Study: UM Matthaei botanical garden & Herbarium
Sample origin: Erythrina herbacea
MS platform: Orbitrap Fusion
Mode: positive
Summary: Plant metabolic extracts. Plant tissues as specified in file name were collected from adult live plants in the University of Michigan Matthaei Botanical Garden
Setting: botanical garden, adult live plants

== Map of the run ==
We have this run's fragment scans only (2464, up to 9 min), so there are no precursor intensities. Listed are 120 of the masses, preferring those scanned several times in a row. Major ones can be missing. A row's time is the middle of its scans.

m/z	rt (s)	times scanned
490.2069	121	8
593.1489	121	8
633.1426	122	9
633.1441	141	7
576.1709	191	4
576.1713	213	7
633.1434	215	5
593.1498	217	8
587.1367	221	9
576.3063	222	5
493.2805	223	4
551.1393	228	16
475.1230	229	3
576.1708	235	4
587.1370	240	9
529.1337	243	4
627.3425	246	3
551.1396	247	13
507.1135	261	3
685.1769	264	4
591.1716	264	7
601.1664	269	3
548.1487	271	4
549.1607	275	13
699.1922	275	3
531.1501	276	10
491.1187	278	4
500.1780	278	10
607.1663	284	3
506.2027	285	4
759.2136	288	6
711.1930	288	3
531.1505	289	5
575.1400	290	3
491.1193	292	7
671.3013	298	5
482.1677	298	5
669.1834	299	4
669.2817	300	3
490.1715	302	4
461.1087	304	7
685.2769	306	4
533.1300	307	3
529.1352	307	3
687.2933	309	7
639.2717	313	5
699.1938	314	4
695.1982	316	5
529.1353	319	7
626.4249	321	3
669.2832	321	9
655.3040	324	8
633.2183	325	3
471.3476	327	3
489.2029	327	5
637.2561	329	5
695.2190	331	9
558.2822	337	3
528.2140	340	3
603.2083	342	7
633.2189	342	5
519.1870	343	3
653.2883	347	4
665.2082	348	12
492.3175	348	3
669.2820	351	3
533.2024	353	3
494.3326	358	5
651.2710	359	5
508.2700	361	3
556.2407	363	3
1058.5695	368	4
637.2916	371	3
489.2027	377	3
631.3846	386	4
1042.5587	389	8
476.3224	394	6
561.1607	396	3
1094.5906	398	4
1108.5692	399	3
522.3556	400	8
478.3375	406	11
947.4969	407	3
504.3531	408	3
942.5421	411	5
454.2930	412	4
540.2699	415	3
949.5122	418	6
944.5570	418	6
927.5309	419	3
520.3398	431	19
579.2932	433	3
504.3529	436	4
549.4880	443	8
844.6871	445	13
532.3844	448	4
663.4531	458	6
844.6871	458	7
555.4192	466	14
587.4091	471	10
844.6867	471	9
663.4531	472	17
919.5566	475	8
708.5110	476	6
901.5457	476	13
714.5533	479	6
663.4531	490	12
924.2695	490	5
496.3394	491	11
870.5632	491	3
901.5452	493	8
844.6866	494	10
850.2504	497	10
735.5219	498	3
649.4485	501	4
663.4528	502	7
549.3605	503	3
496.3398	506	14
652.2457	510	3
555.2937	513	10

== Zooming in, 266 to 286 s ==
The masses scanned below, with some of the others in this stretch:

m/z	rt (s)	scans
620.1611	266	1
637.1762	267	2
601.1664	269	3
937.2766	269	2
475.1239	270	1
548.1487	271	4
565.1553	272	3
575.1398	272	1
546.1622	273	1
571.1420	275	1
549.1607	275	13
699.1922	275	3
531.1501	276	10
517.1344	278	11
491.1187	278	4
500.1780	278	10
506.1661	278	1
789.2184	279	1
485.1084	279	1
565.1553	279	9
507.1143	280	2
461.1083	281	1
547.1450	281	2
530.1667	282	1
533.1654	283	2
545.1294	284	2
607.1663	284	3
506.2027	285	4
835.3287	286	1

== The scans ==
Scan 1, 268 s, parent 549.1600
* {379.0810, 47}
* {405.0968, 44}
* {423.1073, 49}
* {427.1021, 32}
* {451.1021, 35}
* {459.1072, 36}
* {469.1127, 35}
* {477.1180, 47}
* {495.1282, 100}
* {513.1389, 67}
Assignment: Ion C26H29O13+, likely [M+H]+ of C26H28O13; structure open. Class: Flavonoids.
Assigned peaks: 405.0968 = C23H17O7+; 423.1073 = C23H19O8+; 427.1021 = C22H19O9+ (C4H10O4 lost); 451.1021 = C24H19O9+; 459.1072 = C26H19O8+; 469.1127 = C24H21O10+; 477.1180 = C26H21O9+; 495.1282 = C26H23O10+ (3 H2O lost); 513.1389 = C26H25O11+ (2 H2O lost)
Chance of each structure for C26H28O13 [M+H]+: CC1OC(c2c(O)c(C3OCC(O)C(O)C3O)c3oc(-c4ccc(O)cc4)cc(=O)c3c2O)C(O)C(O)C1O (in silico) 8%; CC1OC(c2c(O)c(C3OCC(O)C(O)C3O)c(O)c3c(=O)cc(-c4ccc(O)cc4)oc23)C(O)C(O)C1O (in silico) 4%; not listed 88%

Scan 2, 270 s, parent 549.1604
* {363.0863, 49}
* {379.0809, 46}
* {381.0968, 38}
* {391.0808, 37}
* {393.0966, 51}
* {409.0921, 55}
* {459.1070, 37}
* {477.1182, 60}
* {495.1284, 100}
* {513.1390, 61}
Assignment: Ion C26H29O13+, likely [M+H]+ of C26H28O13; structure open. Class: Flavonoids.
Assigned peaks: 381.0968 = C21H17O7+ (C5H12O6 lost); 459.1070 = C26H19O8+; 477.1182 = C26H21O9+; 495.1284 = C26H23O10+ (3 H2O lost); 513.1390 = C26H25O11+ (2 H2O lost)

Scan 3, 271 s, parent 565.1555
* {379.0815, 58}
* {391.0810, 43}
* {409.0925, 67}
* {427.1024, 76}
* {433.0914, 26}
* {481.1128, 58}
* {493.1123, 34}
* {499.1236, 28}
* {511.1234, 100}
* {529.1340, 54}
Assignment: Isoschaftoside, C26H28O14, [M+H]+, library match (level 2). SMILES C1(O)COC(c2c(O)c(C3OC(CO)C(O)C(O)C3O)c3oc(-c4ccc(O)cc4)cc(=O)c3c2O)C(O)C1O Could also be Schaftoside (O=c1cc(-c2ccc(O)cc2)oc2c(C3OCC(O)C(O)C3O)c(O)c(C3OC(CO)C(O)C(O)C3O)c(O)c12). Class: Flavonoids.
Assigned peaks: 427.1024 = C22H19O9+ (C4H10O5 lost); 433.0914 = C24H17O8+; 481.1128 = C25H21O10+; 493.1123 = C26H21O10+; 499.1236 = C25H23O11+; 511.1234 = C26H23O11+ (3 H2O lost); 529.1340 = C26H25O12+ (2 H2O lost)

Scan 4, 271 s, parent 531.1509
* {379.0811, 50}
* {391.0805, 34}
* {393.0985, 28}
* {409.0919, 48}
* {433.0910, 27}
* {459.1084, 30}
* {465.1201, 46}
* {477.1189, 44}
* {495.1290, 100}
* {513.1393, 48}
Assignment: Elutes with scan 1, and together they fit one molecule, C26H28O13, as [M+H]+ there and [M+H-H2O]+ here. That would make the ion C26H27O12+.
Assigned peaks: 379.0811 = C21H15O7+ (C5H12O5 lost); 393.0985 = C22H17O7+ (C4H10O5 lost); 409.0919 = C22H17O8+ (C4H10O4 lost); 433.0910 = C24H17O8+; 459.1084 = C26H19O8+; 477.1189 = C26H21O9+ (3 H2O lost); 495.1290 = C26H23O10+ (2 H2O lost); 513.1393 = C26H25O11+ (H2O lost)

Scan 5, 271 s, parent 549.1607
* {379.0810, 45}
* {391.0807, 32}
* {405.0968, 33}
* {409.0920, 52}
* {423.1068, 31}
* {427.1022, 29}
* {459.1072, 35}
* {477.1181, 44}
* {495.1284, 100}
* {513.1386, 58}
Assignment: Ion C26H29O13+, likely [M+H]+ of C26H28O13; structure open. Class: Flavonoids.
Assigned peaks: 405.0968 = C23H17O7+; 423.1068 = C23H19O8+; 427.1022 = C22H19O9+ (C4H10O4 lost); 459.1072 = C26H19O8+; 477.1181 = C26H21O9+; 495.1284 = C26H23O10+ (3 H2O lost); 513.1386 = C26H25O11+ (2 H2O lost)

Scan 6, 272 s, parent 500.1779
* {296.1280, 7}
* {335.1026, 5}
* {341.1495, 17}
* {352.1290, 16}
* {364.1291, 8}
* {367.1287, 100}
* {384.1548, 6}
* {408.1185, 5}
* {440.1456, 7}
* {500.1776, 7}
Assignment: Probably not a sample metabolite as such: iron adduct ion, FeC18H38NO11+.

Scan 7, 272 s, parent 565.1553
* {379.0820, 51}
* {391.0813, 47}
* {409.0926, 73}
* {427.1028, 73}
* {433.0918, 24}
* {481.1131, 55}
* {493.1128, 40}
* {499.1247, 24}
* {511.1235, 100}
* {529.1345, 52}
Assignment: Neutral formula C26H28O14 ([M+H]+); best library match Isoschaftoside, SMILES O=c1cc(-c2ccc(O)cc2)oc2c(C3OC(CO)C(O)C(O)C3O)c(O)c(C3OCC(O)C(O)C3O)c(O)c12. Alternative with the same formula: Schaftoside (O=c1cc(-c2ccc(O)cc2)oc2c(C3OCC(O)C(O)C3O)c(O)c(C3OC(CO)C(O)C(O)C3O)c(O)c12). Class: Flavonoids.
Assigned peaks: 427.1028 = C22H19O9+ (C4H10O5 lost); 433.0918 = C24H17O8+; 481.1131 = C25H21O10+; 493.1128 = C26H21O10+; 499.1247 = C25H23O11+; 511.1235 = C26H23O11+ (3 H2O lost); 529.1345 = C26H25O12+ (2 H2O lost)

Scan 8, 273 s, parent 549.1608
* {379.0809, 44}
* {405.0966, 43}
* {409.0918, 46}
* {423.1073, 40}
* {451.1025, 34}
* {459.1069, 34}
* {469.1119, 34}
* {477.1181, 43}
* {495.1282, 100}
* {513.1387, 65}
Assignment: Ion C26H29O13+, likely [M+H]+ of C26H28O13; structure open. Class: Flavonoids.
Assigned peaks: 405.0966 = C23H17O7+; 423.1073 = C23H19O8+; 451.1025 = C24H19O9+; 459.1069 = C26H19O8+; 477.1181 = C26H21O9+; 495.1282 = C26H23O10+ (3 H2O lost); 513.1387 = C26H25O11+ (2 H2O lost)

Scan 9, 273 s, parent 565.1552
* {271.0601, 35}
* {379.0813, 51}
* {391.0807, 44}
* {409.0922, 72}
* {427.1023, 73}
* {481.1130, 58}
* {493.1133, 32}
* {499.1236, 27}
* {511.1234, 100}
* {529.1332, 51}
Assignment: Putatively Isoschaftoside (C26H28O14, [M+H]+): O=c1cc(-c2ccc(O)cc2)oc2c(C3OC(CO)C(O)C(O)C3O)c(O)c(C3OCC(O)C(O)C3O)c(O)c12 Could also be Schaftoside (O=c1cc(-c2ccc(O)cc2)oc2c(C3OCC(O)C(O)C3O)c(O)c(C3OC(CO)C(O)C(O)C3O)c(O)c12). Belongs to Phenylpropanoids and polyketides > Flavonoids.
Assigned peaks: 271.0601 = C15H11O5+; 427.1023 = C22H19O9+ (C4H10O5 lost); 481.1130 = C25H21O10+; 493.1133 = C26H21O10+; 499.1236 = C25H23O11+; 511.1234 = C26H23O11+ (3 H2O lost); 529.1332 = C26H25O12+ (2 H2O lost)

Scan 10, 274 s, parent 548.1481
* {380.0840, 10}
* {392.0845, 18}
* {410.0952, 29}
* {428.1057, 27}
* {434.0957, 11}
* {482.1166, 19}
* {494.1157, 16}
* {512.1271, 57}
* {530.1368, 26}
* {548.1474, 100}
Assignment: Composition C26H27O13+; not identified further. What was isolated is the M+1 isotope of that ion.

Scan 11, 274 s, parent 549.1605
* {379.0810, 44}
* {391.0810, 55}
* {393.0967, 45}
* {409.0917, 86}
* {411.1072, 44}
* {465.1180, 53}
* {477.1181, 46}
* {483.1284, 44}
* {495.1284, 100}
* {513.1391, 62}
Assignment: Ion C26H29O13+, likely [M+H]+ of C26H28O13; structure open. Class: Flavonoids.
Assigned peaks: 411.1072 = C22H19O8+ (C4H10O5 lost); 465.1180 = C25H21O9+; 477.1181 = C26H21O9+; 483.1284 = C25H23O10+; 495.1284 = C26H23O10+ (3 H2O lost); 513.1391 = C26H25O11+ (2 H2O lost)

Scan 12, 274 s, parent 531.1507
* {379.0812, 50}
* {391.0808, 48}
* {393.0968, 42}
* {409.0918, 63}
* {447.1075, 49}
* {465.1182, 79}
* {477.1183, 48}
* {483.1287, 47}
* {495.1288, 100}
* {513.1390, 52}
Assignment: Comes out with scan 1, and the two masses fit one molecule, C26H28O13, as [M+H]+ there and [M+H-H2O]+ here. That would make the ion C26H27O12+.
Assigned peaks: 379.0812 = C21H15O7+ (C5H12O5 lost); 393.0968 = C22H17O7+ (C4H10O5 lost); 409.0918 = C22H17O8+ (C4H10O4 lost); 447.1075 = C25H19O8+; 465.1182 = C25H21O9+; 477.1183 = C26H21O9+ (3 H2O lost); 483.1287 = C25H23O10+ (CH4O2 lost); 495.1288 = C26H23O10+ (2 H2O lost); 513.1390 = C26H25O11+ (H2O lost)

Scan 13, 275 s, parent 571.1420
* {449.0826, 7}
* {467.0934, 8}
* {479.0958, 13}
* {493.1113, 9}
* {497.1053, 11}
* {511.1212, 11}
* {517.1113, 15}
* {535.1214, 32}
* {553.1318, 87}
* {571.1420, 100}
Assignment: Appears at about the same time as scan 1, and together they fit one molecule, C26H28O13, as [M+H]+ there and [M+Na]+ here. Tentatively Chrysin 6-C-glucoside 8-C-arabinoside, O=c1cc(-c2ccccc2)oc2c(C3OCC(O)C(O)C3O)c(O)c(C3OC(CO)C(O)C(O)C3O)c(O)c12 or a related isomer (C26H28O13, [M+Na]+). Class: Flavonoids.
Assigned peaks: 479.0958 = C23H20NaO10+ (C3H8O3 lost); 493.1113 = C24H22NaO10+ (C2H6O3 lost); 497.1053 = C23H22NaO11+ (C3H6O2 lost); 511.1212 = C24H24NaO11+ (C2H4O2 lost); 553.1318 = C26H26NaO12+ (H2O lost); 571.1420 = C26H28NaO13+ (precursor)

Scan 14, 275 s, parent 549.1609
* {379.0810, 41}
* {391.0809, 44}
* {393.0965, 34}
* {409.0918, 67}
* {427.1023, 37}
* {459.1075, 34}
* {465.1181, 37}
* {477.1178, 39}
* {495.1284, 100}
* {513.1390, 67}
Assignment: Appears at about the same time as scan 13, and the two masses fit one molecule, C26H28O13, as [M+Na]+ there and [M+H]+ here. The ion is then C26H29O13+.
Assigned peaks: 427.1023 = C22H19O9+ (C4H10O4 lost); 459.1075 = C26H19O8+; 465.1181 = C25H21O9+; 477.1178 = C26H21O9+; 495.1284 = C26H23O10+ (3 H2O lost); 513.1390 = C26H25O11+ (2 H2O lost)

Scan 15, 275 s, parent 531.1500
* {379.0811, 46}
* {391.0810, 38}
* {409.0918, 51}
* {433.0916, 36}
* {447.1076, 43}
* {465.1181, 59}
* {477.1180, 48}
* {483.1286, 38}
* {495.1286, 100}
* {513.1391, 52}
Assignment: Elutes with scan 1, and together they fit one molecule, C26H28O13, as [M+H]+ there and [M+H-H2O]+ here. That would make the ion C26H27O12+.
Assigned peaks: 379.0811 = C21H15O7+ (C5H12O5 lost); 409.0918 = C22H17O8+ (C4H10O4 lost); 433.0916 = C24H17O8+; 447.1076 = C25H19O8+; 465.1181 = C25H21O9+; 477.1180 = C26H21O9+ (3 H2O lost); 483.1286 = C25H23O10+ (CH4O2 lost); 495.1286 = C26H23O10+ (2 H2O lost); 513.1391 = C26H25O11+ (H2O lost)

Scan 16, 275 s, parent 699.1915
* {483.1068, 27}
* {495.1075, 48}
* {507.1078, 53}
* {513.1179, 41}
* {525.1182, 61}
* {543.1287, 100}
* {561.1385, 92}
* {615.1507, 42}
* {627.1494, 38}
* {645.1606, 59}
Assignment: Composition C34H35O16+; not identified further. This scan alone may not settle the call.

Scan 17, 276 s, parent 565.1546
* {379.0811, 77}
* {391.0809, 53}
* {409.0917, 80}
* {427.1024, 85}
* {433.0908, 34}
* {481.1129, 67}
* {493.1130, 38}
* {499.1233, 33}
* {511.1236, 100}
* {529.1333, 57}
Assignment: [M+H]+, C26H28O14, O=c1cc(-c2ccc(O)cc2)oc2c(C3OC(CO)C(O)C(O)C3O)c(O)c(C3OCC(O)C(O)C3O)c(O)c12, Isoschaftoside [level 2] The isomer Schaftoside (O=c1cc(-c2ccc(O)cc2)oc2c(C3OCC(O)C(O)C3O)c(O)c(C3OC(CO)C(O)C(O)C3O)c(O)c12) fits about as well. Belongs to Phenylpropanoids and polyketides / Flavonoids.
Assigned peaks: 427.1024 = C22H19O9+ (C4H10O5 lost); 481.1129 = C25H21O10+; 493.1130 = C26H21O10+; 499.1233 = C25H23O11+; 511.1236 = C26H23O11+ (3 H2O lost); 529.1333 = C26H25O12+ (2 H2O lost)

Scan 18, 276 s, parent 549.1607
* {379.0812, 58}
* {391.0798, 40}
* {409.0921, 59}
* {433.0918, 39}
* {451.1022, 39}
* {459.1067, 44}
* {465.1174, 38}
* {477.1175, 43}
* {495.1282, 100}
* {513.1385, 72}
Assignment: Appears at about the same time as scan 13, and together they fit one molecule, C26H28O13, as [M+Na]+ there and [M+H]+ here. So this ion is probably C26H29O13+.
Assigned peaks: 433.0918 = C24H17O8+; 451.1022 = C24H19O9+; 459.1067 = C26H19O8+; 465.1174 = C25H21O9+; 477.1175 = C26H21O9+; 495.1282 = C26H23O10+ (3 H2O lost); 513.1385 = C26H25O11+ (2 H2O lost)

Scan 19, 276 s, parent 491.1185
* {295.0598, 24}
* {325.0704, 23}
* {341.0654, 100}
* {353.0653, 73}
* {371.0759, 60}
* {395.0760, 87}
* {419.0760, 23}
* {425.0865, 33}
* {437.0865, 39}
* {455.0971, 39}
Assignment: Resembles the [M+H-H2O]+ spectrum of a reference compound (O=C1c2c(O)cc(O)cc2OC(c2ccc(O)c(OC3OC(CO)C(O)C(O)C3O)c2)C1O, m/z 449.1078); the precursor differs by +C2H2O. That gives C23H23O12+. The formula is firmer than the structure.
Assigned peaks: 295.0598 = C17H11O5+ (C6H12O7 lost); 325.0704 = C18H13O6+ (C5H10O6 lost); 341.0654 = C18H13O7+ (C5H10O5 lost); 353.0653 = C19H13O7+ (C4H10O5 lost); 371.0759 = C19H15O8+ (C4H8O4 lost); 395.0760 = C21H15O8+; 419.0760 = C23H15O8+; 425.0865 = C22H17O9+; 437.0865 = C23H17O9+ (3 H2O lost); 455.0971 = C23H19O10+ (2 H2O lost)

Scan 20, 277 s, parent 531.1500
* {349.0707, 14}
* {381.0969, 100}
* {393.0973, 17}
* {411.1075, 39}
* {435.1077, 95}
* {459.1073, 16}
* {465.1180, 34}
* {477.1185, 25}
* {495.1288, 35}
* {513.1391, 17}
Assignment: Appears at about the same time as scan 1, and together they fit one molecule, C26H28O13, as [M+H]+ there and [M+H-H2O]+ here. The ion is then C26H27O12+.
Assigned peaks: 349.0707 = C20H13O6+ (C6H14O6 lost); 381.0969 = C21H17O7+ (C5H10O5 lost); 393.0973 = C22H17O7+ (C4H10O5 lost); 411.1075 = C22H19O8+ (C4H8O4 lost); 435.1077 = C24H19O8+; 459.1073 = C26H19O8+; 465.1180 = C25H21O9+; 477.1185 = C26H21O9+ (3 H2O lost); 495.1288 = C26H23O10+ (2 H2O lost); 513.1391 = C26H25O11+ (H2O lost)

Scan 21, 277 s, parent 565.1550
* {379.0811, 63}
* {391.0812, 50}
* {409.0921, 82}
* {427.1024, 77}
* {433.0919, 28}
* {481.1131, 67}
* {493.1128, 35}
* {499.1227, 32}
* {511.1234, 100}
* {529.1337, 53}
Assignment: C26H28O14, seen as [M+H]+. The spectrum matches Isoschaftoside, c12c(O)c(C3OCC(O)C(O)C3O)c(O)c(C3OC(CO)C(O)C(O)C3O)c1oc(-c1ccc(O)cc1)cc2=O (MSI level 2). Ambiguous: Schaftoside (O=c1cc(-c2ccc(O)cc2)oc2c(C3OCC(O)C(O)C3O)c(O)c(C3OC(CO)C(O)C(O)C3O)c(O)c12) fits too. (Flavonoids).
Assigned peaks: 427.1024 = C22H19O9+ (C4H10O5 lost); 433.0919 = C24H17O8+; 481.1131 = C25H21O10+; 493.1128 = C26H21O10+; 499.1227 = C25H23O11+; 511.1234 = C26H23O11+ (3 H2O lost); 529.1337 = C26H25O12+ (2 H2O lost)

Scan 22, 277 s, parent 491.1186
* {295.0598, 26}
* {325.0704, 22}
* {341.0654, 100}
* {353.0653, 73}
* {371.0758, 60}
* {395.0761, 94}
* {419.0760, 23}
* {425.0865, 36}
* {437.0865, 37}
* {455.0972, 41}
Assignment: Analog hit: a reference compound | O=C1c2c(O)cc(O)cc2OC(c2ccc(O)c(OC3OC(CO)C(O)C(O)C3O)c2)C1O | [M+H-H2O]+ | delta +42.0106 | +C2H2O. That gives C23H23O12+. The formula is firmer than the structure.
Assigned peaks: 295.0598 = C17H11O5+ (C6H12O7 lost); 325.0704 = C18H13O6+ (C5H10O6 lost); 341.0654 = C18H13O7+ (C5H10O5 lost); 353.0653 = C19H13O7+ (C4H10O5 lost); 371.0758 = C19H15O8+ (C4H8O4 lost); 395.0761 = C21H15O8+; 419.0760 = C23H15O8+; 425.0865 = C22H17O9+; 437.0865 = C23H17O9+ (3 H2O lost); 455.0972 = C23H19O10+ (2 H2O lost)

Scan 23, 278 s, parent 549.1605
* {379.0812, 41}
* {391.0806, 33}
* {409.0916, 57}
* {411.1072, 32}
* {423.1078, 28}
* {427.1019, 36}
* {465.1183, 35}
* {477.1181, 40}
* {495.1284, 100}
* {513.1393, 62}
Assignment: Elutes with scan 13, and the two masses fit one molecule, C26H28O13, as [M+Na]+ there and [M+H]+ here. So this ion is probably C26H29O13+.
Assigned peaks: 411.1072 = C22H19O8+ (C4H10O5 lost); 423.1078 = C23H19O8+; 427.1019 = C22H19O9+ (C4H10O4 lost); 465.1183 = C25H21O9+; 477.1181 = C26H21O9+; 495.1284 = C26H23O10+ (3 H2O lost); 513.1393 = C26H25O11+ (2 H2O lost)

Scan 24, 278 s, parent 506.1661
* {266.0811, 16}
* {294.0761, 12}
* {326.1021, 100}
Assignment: Ion C24H28NO11+, likely [M+H]+ of C24H27NO11; structure open.
Assigned peaks: 266.0811 = C16H12NO3+; 294.0761 = C17H12NO4+; 326.1021 = C18H16NO5+ (C6H12O6 lost)

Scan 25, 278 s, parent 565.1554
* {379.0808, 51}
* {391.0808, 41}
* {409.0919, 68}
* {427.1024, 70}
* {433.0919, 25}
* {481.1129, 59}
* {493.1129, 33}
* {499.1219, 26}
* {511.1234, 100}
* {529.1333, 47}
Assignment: C26H28O14, seen as [M+H]+. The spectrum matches Isoschaftoside, O=c1cc(-c2ccc(O)cc2)oc2c(C3OC(CO)C(O)C(O)C3O)c(O)c(C3OCC(O)C(O)C3O)c(O)c12 (MSI level 2). Ambiguous: Schaftoside (O=c1cc(-c2ccc(O)cc2)oc2c(C3OCC(O)C(O)C3O)c(O)c(C3OC(CO)C(O)C(O)C3O)c(O)c12) fits too. Class: Phenylpropanoids and polyketides / Flavonoids.
Assigned peaks: 427.1024 = C22H19O9+ (C4H10O5 lost); 433.0919 = C24H17O8+; 481.1129 = C25H21O10+; 493.1129 = C26H21O10+; 511.1234 = C26H23O11+ (3 H2O lost); 529.1333 = C26H25O12+ (2 H2O lost)

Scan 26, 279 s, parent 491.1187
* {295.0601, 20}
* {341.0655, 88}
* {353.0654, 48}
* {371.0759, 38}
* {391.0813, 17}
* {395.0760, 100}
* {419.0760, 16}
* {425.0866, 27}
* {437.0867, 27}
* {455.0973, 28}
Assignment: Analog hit: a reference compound | O=C1c2c(O)cc(O)cc2OC(c2ccc(O)c(OC3OC(CO)C(O)C(O)C3O)c2)C1O | [M+H-H2O]+ | delta +42.0106 | +C2H2O. That gives C23H23O12+. The scaffold is a hypothesis.
Assigned peaks: 295.0601 = C17H11O5+ (C6H12O7 lost); 341.0655 = C18H13O7+ (C5H10O5 lost); 353.0654 = C19H13O7+ (C4H10O5 lost); 371.0759 = C19H15O8+ (C4H8O4 lost); 391.0813 = C22H15O7+; 395.0760 = C21H15O8+; 419.0760 = C23H15O8+; 425.0866 = C22H17O9+; 437.0867 = C23H17O9+ (3 H2O lost); 455.0973 = C23H19O10+ (2 H2O lost)

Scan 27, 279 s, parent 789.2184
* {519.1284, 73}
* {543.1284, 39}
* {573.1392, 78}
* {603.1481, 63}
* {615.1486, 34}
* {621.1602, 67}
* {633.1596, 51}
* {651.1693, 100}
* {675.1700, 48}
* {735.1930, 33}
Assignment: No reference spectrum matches. Formula: undetermined.

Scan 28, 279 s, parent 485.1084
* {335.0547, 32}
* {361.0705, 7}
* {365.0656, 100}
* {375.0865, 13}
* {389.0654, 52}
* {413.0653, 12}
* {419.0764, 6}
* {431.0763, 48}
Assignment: Ion C24H21O11+, likely [M+H]+ of C24H20O11; structure open.
Assigned peaks: 335.0547 = C19H11O6+ (C5H10O5 lost); 361.0705 = C21H13O6+ (C3H8O5 lost); 365.0656 = C20H13O7+ (C4H8O4 lost); 375.0865 = C22H15O6+ (C2H6O5 lost); 389.0654 = C22H13O7+; 413.0653 = C24H13O7+; 419.0764 = C23H15O8+; 431.0763 = C24H15O8+ (3 H2O lost)

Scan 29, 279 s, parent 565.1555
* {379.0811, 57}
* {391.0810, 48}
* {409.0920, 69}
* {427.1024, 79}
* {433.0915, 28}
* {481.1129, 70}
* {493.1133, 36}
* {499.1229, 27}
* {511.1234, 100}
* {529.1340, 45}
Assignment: Level 2: Isoschaftoside | C26H28O14 | [M+H]+ | O=c1cc(-c2ccc(O)cc2)oc2c(C3OC(CO)C(O)C(O)C3O)c(O)c(C3OCC(O)C(O)C3O)c(O)c12 Ambiguous: Schaftoside (O=c1cc(-c2ccc(O)cc2)oc2c(C3OCC(O)C(O)C3O)c(O)c(C3OC(CO)C(O)C(O)C3O)c(O)c12) fits too. Compound class: Phenylpropanoids and polyketides > Flavonoids.
Assigned peaks: 427.1024 = C22H19O9+ (C4H10O5 lost); 433.0915 = C24H17O8+; 481.1129 = C25H21O10+; 493.1133 = C26H21O10+; 499.1229 = C25H23O11+; 511.1234 = C26H23O11+ (3 H2O lost); 529.1340 = C26H25O12+ (2 H2O lost)

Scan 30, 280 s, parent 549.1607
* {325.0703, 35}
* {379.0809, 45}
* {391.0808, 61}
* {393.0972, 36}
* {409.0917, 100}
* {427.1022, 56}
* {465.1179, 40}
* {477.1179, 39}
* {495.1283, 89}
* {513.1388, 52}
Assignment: Comes out with scan 13, and together they fit one molecule, C26H28O13, as [M+Na]+ there and [M+H]+ here. The ion is then C26H29O13+.
Assigned peaks: 325.0703 = C18H13O6+; 427.1022 = C22H19O9+ (C4H10O4 lost); 465.1179 = C25H21O9+; 477.1179 = C26H21O9+; 495.1283 = C26H23O10+ (3 H2O lost); 513.1388 = C26H25O11+ (2 H2O lost)

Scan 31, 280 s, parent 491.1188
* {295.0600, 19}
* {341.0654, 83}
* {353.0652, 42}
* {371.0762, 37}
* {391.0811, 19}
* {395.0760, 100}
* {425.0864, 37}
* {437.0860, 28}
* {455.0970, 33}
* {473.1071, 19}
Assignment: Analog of Swertiajaponin (COc1cc2oc(-c3ccc(O)c(O)c3)cc(=O)c2c(O)c1C1OC(CO)C(O)C(O)C1O); mass difference +27.9949, +CO. That gives C23H22O12 ([M+H]+). The formula is firmer than the structure.
Assigned peaks: 341.0654 = C18H13O7+ (C5H10O5 lost); 353.0652 = C19H13O7+ (C4H10O5 lost); 371.0762 = C19H15O8+ (C4H8O4 lost); 391.0811 = C22H15O7+; 395.0760 = C21H15O8+; 425.0864 = C22H17O9+; 437.0860 = C23H17O9+ (3 H2O lost); 455.0970 = C23H19O10+ (2 H2O lost); 473.1071 = C23H21O11+ (H2O lost)

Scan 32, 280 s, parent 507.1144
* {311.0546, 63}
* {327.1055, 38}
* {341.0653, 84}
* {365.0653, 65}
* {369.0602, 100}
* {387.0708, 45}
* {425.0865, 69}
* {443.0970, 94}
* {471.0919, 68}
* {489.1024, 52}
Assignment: Ion C23H23O13+, likely [M+H]+ of C23H22O13; structure open.
Assigned peaks: 311.0546 = C17H11O6+ (C6H12O7 lost); 341.0653 = C18H13O7+ (C5H10O6 lost); 365.0653 = C20H13O7+; 369.0602 = C19H13O8+ (C4H10O5 lost); 387.0708 = C19H15O9+ (C4H8O4 lost); 425.0865 = C22H17O9+; 443.0970 = C22H19O10+ (CH2O2 + H2O lost); 471.0919 = C23H19O11+ (2 H2O lost); 489.1024 = C23H21O12+ (H2O lost)

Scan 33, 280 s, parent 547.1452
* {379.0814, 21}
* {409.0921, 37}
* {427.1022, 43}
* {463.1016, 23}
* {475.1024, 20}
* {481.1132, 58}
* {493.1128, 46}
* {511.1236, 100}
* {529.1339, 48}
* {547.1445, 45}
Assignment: Composition C26H27O13+; not identified further. Class: Flavonoids.
Assigned peaks: 379.0814 = C21H15O7+ (C5H12O6 lost); 409.0921 = C22H17O8+ (C4H10O5 lost); 427.1022 = C22H19O9+ (C4H8O4 lost); 463.1016 = C25H19O9+; 475.1024 = C26H19O9+; 481.1132 = C25H21O10+; 493.1128 = C26H21O10+ (3 H2O lost); 511.1236 = C26H23O11+ (2 H2O lost); 529.1339 = C26H25O12+ (H2O lost); 547.1445 = C26H27O13+ (precursor)

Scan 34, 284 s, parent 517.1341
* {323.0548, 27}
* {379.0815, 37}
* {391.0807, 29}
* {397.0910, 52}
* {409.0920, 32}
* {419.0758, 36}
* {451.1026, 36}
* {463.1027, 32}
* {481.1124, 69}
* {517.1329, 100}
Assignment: Ion C25H25O12+, likely [M+H]+ of C25H24O12; structure open.
Assigned peaks: 323.0548 = C18H11O6+ (C7H14O6 lost); 379.0815 = C21H15O7+ (C4H10O5 lost); 391.0807 = C22H15O7+; 397.0910 = C21H17O8+ (C4H8O4 lost); 409.0920 = C22H17O8+ (C3H8O4 lost); 419.0758 = C23H15O8+; 451.1026 = C24H19O9+; 463.1027 = C25H19O9+ (3 H2O lost); 481.1124 = C25H21O10+ (2 H2O lost); 517.1329 = C25H25O12+ (precursor)

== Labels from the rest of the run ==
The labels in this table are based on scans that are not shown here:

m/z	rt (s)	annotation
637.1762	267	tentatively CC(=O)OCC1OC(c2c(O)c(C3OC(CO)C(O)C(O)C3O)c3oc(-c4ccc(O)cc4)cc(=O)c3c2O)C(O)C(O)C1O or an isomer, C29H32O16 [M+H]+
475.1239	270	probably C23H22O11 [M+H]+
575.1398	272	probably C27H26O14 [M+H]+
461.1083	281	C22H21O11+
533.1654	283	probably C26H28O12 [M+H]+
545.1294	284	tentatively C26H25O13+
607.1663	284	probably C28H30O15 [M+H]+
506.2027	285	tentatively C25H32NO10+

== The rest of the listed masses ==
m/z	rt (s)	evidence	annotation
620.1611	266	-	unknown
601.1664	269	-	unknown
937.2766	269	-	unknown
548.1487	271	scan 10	perhaps an isotope peak of C26H27O13+
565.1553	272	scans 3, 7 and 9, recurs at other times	putatively Isoschaftoside or an isomer, C26H28O14 [M+H]+ (perhaps background, or a peak's tail)
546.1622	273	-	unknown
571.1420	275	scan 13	tentatively Chrysin 6-C-glucoside 8-C-arabinoside or an isomer, C26H28O13 [M+Na]+
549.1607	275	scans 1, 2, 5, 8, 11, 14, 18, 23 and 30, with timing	probably [M+H]+ of the molecule that gives 571.1420 (tentatively Chrysin 6-C-glucoside 8-C-arabinoside or an isomer)
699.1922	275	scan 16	probably C34H35O16+
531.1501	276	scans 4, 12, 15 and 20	probably C26H26O12 [M+H]+
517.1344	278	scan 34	probably C25H24O12 [M+H]+
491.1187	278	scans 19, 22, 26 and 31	probably C23H22O12 [M+H]+
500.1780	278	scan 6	probably an iron adduct ion
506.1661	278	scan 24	probably C24H27NO11 [M+H]+
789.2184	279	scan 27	unknown
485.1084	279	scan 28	probably C24H20O11 [M+H]+
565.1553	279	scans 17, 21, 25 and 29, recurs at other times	putatively Isoschaftoside or an isomer, C26H28O14 [M+H]+ (perhaps background, or a peak's tail)
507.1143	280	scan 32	probably C23H22O13 [M+H]+
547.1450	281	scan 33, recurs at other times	C26H27O13+ (perhaps background, or a peak's tail)
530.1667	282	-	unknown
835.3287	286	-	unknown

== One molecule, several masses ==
- At 275 s, 2 masses probably come from one molecule, tentatively Chrysin 6-C-glucoside 8-C-arabinoside or an isomer (C26H28O13): 571.1420 [M+Na]+ and 549.1607 [M+H]+.